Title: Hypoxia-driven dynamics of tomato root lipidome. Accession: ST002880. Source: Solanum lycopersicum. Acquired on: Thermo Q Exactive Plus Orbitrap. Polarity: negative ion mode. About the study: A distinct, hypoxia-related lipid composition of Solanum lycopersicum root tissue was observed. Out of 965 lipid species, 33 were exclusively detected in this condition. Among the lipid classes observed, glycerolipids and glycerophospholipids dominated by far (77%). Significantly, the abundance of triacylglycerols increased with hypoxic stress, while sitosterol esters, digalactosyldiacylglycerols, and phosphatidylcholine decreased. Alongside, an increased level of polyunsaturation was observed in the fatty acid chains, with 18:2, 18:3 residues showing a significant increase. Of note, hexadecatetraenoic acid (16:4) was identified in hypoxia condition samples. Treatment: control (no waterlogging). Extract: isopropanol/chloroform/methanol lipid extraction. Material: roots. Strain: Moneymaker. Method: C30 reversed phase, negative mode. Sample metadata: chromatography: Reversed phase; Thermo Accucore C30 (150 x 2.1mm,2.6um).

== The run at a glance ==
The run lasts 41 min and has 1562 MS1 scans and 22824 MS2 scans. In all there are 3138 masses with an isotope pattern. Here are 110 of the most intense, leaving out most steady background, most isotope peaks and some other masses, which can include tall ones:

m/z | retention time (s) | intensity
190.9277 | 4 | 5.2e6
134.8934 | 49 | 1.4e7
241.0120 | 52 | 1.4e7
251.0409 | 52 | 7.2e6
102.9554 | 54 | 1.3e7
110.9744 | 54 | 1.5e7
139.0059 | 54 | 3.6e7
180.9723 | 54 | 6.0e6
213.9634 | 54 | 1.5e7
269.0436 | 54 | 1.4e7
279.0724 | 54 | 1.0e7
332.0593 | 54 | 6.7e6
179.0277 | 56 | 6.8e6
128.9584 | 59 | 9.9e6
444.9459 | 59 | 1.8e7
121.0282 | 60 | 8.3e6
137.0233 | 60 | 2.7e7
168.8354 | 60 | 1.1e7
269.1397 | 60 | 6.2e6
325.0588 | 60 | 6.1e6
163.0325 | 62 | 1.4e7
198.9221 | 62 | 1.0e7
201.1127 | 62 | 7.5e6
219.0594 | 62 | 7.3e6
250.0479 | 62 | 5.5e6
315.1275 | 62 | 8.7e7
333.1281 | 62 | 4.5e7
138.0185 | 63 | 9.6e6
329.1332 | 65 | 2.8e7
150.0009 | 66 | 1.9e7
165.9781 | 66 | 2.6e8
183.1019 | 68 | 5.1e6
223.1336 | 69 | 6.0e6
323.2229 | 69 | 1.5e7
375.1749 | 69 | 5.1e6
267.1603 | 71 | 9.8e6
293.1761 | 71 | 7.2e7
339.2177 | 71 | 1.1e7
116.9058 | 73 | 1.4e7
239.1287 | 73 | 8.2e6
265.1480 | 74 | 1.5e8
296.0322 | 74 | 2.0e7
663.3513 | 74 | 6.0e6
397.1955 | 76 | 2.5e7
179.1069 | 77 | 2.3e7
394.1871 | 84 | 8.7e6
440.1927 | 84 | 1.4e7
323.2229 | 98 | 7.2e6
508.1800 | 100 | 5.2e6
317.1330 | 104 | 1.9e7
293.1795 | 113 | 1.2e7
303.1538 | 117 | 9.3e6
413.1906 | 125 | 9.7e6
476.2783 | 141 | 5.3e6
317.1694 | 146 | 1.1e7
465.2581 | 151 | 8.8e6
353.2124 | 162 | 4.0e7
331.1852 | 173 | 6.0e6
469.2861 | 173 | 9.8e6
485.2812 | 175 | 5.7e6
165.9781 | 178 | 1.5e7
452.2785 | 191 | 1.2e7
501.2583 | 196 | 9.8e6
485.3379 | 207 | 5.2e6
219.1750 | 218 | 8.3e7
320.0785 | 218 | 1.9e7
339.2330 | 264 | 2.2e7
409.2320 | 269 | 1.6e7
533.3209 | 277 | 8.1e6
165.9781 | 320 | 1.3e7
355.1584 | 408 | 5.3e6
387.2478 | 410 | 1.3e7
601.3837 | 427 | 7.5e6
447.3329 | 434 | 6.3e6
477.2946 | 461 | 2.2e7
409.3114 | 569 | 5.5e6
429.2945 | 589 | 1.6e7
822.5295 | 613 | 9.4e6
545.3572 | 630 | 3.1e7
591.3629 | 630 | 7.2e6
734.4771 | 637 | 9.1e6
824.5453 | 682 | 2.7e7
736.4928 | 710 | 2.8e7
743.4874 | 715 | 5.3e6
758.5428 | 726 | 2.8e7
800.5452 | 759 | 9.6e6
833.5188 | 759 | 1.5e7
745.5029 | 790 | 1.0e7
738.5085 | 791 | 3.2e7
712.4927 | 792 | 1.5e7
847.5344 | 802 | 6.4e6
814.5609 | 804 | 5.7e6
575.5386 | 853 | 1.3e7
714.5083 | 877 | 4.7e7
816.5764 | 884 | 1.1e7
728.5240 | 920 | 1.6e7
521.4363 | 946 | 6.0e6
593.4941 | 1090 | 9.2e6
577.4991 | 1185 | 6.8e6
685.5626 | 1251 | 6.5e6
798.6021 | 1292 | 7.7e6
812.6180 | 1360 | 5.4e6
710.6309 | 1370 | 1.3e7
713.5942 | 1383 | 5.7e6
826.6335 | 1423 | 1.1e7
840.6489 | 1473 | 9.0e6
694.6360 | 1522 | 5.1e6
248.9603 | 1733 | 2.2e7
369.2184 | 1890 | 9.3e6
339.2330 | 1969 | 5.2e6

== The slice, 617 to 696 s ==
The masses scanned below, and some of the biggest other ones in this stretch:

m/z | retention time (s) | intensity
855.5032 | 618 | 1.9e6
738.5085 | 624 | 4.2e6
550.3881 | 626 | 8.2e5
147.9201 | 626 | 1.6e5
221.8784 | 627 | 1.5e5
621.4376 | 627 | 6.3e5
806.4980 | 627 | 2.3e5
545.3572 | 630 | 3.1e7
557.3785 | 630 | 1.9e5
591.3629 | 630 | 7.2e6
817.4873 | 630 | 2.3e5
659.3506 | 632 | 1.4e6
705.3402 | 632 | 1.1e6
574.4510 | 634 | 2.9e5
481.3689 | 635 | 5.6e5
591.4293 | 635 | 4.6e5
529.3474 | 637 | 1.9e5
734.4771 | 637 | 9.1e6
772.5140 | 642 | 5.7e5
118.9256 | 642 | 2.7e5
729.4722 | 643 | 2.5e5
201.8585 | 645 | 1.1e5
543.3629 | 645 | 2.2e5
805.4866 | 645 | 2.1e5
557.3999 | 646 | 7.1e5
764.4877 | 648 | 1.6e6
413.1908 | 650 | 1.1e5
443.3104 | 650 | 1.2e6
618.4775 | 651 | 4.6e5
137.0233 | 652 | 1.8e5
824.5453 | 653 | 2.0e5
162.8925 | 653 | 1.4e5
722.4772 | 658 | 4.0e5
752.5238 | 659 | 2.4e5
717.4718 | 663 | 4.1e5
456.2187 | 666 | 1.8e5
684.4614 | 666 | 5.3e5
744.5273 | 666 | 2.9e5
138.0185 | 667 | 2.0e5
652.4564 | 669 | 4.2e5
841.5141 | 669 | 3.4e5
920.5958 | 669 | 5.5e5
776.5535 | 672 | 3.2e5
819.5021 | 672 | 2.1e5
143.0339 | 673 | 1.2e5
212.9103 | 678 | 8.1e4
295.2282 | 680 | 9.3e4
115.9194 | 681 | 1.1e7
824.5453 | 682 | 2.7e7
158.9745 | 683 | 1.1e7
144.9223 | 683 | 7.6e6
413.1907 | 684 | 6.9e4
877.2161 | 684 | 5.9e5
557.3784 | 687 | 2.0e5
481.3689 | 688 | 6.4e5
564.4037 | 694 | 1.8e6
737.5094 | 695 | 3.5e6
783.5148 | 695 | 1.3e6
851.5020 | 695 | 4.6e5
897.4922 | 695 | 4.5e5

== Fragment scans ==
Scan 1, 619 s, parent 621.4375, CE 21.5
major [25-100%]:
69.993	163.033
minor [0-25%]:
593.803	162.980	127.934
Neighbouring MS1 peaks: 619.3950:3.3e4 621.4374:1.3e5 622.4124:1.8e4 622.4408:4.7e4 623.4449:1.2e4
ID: Best ion formula, uncertain: C36H61O8-. This scan alone may not settle the call. Much of the strong signal is not assigned to this ion.

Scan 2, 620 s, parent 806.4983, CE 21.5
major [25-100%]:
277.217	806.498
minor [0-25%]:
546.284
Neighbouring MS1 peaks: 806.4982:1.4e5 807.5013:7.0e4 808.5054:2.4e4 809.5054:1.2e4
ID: Probably PS 38:6, C44H74NO10P, as [M-H]-.
Assigned peaks:
- 277.217: C18H29O2-
- 546.284: C26H45NO9P-
- 806.498: precursor

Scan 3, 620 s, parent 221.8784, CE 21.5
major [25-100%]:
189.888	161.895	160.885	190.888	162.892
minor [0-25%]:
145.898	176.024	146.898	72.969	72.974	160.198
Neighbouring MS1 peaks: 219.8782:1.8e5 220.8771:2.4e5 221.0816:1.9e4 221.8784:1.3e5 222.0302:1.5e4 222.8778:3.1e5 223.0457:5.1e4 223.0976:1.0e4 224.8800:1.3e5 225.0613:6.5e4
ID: Likely inorganic or metal-containing ion.

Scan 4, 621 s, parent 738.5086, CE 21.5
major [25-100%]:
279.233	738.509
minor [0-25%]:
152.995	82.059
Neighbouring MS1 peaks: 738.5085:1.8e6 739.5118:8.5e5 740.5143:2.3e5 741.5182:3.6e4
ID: C41H73NO8P-; most likely C41H74NO8P as [M-H]-. No structure assigned. Likely class: Glycerophospholipids.
Assigned peaks:
- 152.995: C3H6O5P-
- 279.233: C18H31O2-
- 738.509: precursor

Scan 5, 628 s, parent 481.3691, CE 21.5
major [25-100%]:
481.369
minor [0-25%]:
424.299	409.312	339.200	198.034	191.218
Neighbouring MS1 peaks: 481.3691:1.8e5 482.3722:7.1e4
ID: Best ion formula, uncertain: C32H49O3-.
Assigned peaks:
- 409.312: C28H41O2- loss of C4H8O
- 424.299: C28H40O3-•
- 481.369: precursor

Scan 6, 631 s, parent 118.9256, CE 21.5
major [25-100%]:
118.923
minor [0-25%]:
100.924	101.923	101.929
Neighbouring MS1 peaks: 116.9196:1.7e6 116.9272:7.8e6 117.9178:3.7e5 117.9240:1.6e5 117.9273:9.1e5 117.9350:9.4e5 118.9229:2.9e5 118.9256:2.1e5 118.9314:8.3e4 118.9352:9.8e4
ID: Likely inorganic or metal-containing ion. The spectrum may be mixed.

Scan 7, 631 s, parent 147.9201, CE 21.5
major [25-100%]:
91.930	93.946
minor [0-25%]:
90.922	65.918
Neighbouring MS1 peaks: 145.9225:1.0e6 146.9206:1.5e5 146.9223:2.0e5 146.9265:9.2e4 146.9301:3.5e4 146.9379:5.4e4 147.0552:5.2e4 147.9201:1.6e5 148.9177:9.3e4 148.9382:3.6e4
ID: Likely inorganic or metal-containing ion.

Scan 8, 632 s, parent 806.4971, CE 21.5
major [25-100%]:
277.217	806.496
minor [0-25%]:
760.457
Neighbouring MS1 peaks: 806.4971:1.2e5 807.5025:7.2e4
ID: Probably PS 38:6, C44H74NO10P, as [M-H]-. This scan alone may not settle the call.
Assigned peaks:
- 277.217: C18H29O2-
- 760.457: C42H67NO9P- loss of C2H6O
- 806.496: precursor

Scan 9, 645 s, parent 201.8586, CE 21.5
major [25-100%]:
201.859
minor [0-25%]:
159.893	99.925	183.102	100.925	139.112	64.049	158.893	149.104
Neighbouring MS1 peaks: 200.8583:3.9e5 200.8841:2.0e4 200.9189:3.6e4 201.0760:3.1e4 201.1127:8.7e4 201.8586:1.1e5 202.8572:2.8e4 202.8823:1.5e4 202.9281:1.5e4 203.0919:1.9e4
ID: Likely inorganic or metal-containing ion.

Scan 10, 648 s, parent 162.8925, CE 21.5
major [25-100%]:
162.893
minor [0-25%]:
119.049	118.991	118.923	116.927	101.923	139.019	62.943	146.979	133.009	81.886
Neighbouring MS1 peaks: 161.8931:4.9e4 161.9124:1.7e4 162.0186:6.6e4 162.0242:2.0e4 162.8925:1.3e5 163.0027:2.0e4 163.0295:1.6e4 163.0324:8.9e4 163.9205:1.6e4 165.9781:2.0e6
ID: Likely inorganic or metal-containing ion. This scan alone may not settle the call. The spectrum may be mixed.

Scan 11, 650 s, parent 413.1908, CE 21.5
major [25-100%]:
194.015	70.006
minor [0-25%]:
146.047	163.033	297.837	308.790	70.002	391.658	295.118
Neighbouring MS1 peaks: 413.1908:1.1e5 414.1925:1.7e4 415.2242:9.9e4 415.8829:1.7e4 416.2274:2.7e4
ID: Best ion formula, uncertain: C23H29N2O3S-.
Assigned peaks:
- 163.033: C8H7N2S-
- 194.015: C8H6N2O2S-•
Chance of each structure for C23H30N2O3S [M-H]-:
- Cc1ccc2nc(S(=O)(=O)Cc3cc(C(C)(C)C)c(O)c(C(C)(C)C)c3)[nH]c2c1 (in silico): 0.15
- other: 0.85

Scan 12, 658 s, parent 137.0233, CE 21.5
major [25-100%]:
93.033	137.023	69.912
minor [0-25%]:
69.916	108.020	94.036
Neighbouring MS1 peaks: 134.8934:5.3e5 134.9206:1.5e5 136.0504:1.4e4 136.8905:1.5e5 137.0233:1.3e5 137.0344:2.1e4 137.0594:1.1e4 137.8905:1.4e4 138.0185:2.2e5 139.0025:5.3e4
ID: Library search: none. No formula scored well. Neutral losses: CO2 to 93.033. The spectrum may be mixed.

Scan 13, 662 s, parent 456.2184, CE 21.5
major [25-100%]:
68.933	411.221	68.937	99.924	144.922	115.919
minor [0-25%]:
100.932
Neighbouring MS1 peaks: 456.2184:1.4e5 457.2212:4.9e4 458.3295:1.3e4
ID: Best ion formula, uncertain: C29H30NO4-. Much of the strong signal is not assigned to this ion.

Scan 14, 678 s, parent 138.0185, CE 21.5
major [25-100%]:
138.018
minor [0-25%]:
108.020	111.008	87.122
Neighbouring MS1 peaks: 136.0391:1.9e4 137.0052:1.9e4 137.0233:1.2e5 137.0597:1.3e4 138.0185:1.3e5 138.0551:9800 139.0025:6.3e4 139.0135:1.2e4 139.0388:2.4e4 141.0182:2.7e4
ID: Likely inorganic or metal-containing ion. This scan alone may not settle the call.

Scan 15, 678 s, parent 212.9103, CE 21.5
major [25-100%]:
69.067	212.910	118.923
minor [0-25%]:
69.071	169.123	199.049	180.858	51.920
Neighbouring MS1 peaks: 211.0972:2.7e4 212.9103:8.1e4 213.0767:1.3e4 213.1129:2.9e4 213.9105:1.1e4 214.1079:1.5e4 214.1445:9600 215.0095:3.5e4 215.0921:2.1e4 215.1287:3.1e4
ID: Likely inorganic or metal-containing ion. This scan alone may not settle the call.

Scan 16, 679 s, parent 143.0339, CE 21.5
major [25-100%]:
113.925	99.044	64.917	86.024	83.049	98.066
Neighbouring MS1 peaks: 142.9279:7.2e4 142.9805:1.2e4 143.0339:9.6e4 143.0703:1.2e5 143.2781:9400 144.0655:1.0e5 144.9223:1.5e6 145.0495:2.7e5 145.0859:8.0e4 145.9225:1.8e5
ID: Likely inorganic or metal-containing ion. This scan alone may not settle the call. The spectrum may be mixed.

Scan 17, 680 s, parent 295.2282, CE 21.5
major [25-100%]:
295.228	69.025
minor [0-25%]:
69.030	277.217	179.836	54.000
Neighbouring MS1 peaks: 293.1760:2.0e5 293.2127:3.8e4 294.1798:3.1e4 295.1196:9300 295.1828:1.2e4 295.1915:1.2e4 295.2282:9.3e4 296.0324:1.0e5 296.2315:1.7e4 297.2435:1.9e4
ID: Best ion formula, uncertain: C18H31O3-.

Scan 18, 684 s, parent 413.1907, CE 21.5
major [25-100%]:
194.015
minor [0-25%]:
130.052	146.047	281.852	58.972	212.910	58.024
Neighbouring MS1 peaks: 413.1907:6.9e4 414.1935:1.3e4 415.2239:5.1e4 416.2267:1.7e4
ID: C23H29N2O3S-; most likely C23H30N2O3S as [M-H]-. No structure assigned.
Assigned peaks:
- 194.015: C8H6N2O2S-•
Chance of each structure for C23H30N2O3S [M-H]-:
- Cc1ccc2nc(S(=O)(=O)Cc3cc(C(C)(C)C)c(O)c(C(C)(C)C)c3)[nH]c2c1 (in silico): 0.15
- other: 0.85

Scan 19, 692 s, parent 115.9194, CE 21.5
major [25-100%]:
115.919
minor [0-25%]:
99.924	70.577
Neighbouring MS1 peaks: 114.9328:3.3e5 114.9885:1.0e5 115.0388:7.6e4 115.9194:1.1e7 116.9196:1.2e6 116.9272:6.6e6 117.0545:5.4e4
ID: Likely inorganic or metal-containing ion. This scan alone may not settle the call.

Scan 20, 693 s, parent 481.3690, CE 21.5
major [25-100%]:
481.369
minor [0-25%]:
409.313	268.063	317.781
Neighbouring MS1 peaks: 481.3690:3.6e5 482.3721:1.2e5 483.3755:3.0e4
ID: Ion formula C32H49O3-; adduct and structure open.

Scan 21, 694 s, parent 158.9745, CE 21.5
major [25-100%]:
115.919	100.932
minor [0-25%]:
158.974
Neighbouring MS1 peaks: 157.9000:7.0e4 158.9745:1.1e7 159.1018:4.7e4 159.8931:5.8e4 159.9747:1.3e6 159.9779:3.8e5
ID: Likely inorganic or metal-containing ion.

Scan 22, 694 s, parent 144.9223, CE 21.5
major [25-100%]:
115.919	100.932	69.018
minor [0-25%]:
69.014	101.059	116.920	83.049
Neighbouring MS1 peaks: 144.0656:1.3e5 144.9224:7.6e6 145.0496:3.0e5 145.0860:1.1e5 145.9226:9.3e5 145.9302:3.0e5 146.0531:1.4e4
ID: Likely inorganic or metal-containing ion.

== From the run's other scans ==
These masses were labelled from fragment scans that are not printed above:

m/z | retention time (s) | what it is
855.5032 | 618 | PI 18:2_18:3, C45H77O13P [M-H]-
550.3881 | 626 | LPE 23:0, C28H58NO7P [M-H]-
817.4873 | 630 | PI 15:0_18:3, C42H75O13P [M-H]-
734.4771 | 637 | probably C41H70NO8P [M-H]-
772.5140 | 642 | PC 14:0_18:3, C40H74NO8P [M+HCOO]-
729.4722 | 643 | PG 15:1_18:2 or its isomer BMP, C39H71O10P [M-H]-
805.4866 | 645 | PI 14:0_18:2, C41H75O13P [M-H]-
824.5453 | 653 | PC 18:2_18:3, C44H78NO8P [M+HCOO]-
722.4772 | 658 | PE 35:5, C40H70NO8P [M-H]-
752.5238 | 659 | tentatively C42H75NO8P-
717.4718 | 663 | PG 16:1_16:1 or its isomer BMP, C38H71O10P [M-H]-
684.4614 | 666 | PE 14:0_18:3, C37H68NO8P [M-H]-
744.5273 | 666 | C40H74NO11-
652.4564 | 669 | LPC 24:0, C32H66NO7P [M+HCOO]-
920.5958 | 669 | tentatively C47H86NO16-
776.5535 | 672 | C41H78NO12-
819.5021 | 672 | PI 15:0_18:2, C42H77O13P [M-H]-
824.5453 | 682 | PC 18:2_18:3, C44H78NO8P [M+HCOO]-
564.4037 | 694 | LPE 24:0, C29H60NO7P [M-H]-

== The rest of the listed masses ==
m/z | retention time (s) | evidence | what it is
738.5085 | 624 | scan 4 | probably C41H74NO8P [M-H]-
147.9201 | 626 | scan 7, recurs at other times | probably an inorganic or metal-containing ion (perhaps background, or a peak's tail)
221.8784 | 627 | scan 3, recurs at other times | probably an inorganic or metal-containing ion (perhaps background, or a peak's tail)
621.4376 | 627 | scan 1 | tentatively C36H61O8- (the spectrum may be mixed)
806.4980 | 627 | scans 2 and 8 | likely PS 38:6, C44H74NO10P [M-H]-
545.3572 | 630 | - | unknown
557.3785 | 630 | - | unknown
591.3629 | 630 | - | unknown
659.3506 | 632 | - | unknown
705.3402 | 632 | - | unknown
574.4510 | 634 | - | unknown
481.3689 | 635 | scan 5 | tentatively C32H49O3-
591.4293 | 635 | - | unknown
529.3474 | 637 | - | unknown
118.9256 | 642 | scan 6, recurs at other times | probably an inorganic or metal-containing ion (perhaps background, or a peak's tail)
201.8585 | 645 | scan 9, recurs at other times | probably an inorganic or metal-containing ion (perhaps background, or a peak's tail)
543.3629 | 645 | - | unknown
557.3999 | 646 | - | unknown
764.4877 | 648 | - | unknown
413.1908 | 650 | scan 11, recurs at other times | tentatively C23H29N2O3S- (perhaps background, or a peak's tail)
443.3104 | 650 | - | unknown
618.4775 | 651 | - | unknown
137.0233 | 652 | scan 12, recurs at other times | unknown (perhaps background, or a peak's tail)
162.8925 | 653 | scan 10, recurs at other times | probably an inorganic or metal-containing ion (perhaps background, or a peak's tail)
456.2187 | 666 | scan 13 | tentatively C29H30NO4- (the spectrum may be mixed)
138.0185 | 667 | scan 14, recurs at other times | probably an inorganic or metal-containing ion (perhaps background, or a peak's tail)
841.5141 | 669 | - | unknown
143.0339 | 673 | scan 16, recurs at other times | probably an inorganic or metal-containing ion (perhaps background, or a peak's tail)
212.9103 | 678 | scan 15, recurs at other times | probably an inorganic or metal-containing ion (perhaps background, or a peak's tail)
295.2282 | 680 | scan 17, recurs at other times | tentatively C18H31O3- (perhaps background, or a peak's tail)
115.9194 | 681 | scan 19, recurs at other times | probably an inorganic or metal-containing ion (perhaps background, or a peak's tail)
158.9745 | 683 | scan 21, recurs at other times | probably an inorganic or metal-containing ion (perhaps background, or a peak's tail)
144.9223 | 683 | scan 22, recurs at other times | probably an inorganic or metal-containing ion (perhaps background, or a peak's tail)
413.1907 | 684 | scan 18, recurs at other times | probably C23H30N2O3S [M-H]- (perhaps background, or a peak's tail)
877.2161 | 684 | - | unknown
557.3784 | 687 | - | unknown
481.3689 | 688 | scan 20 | probably C32H49O3-
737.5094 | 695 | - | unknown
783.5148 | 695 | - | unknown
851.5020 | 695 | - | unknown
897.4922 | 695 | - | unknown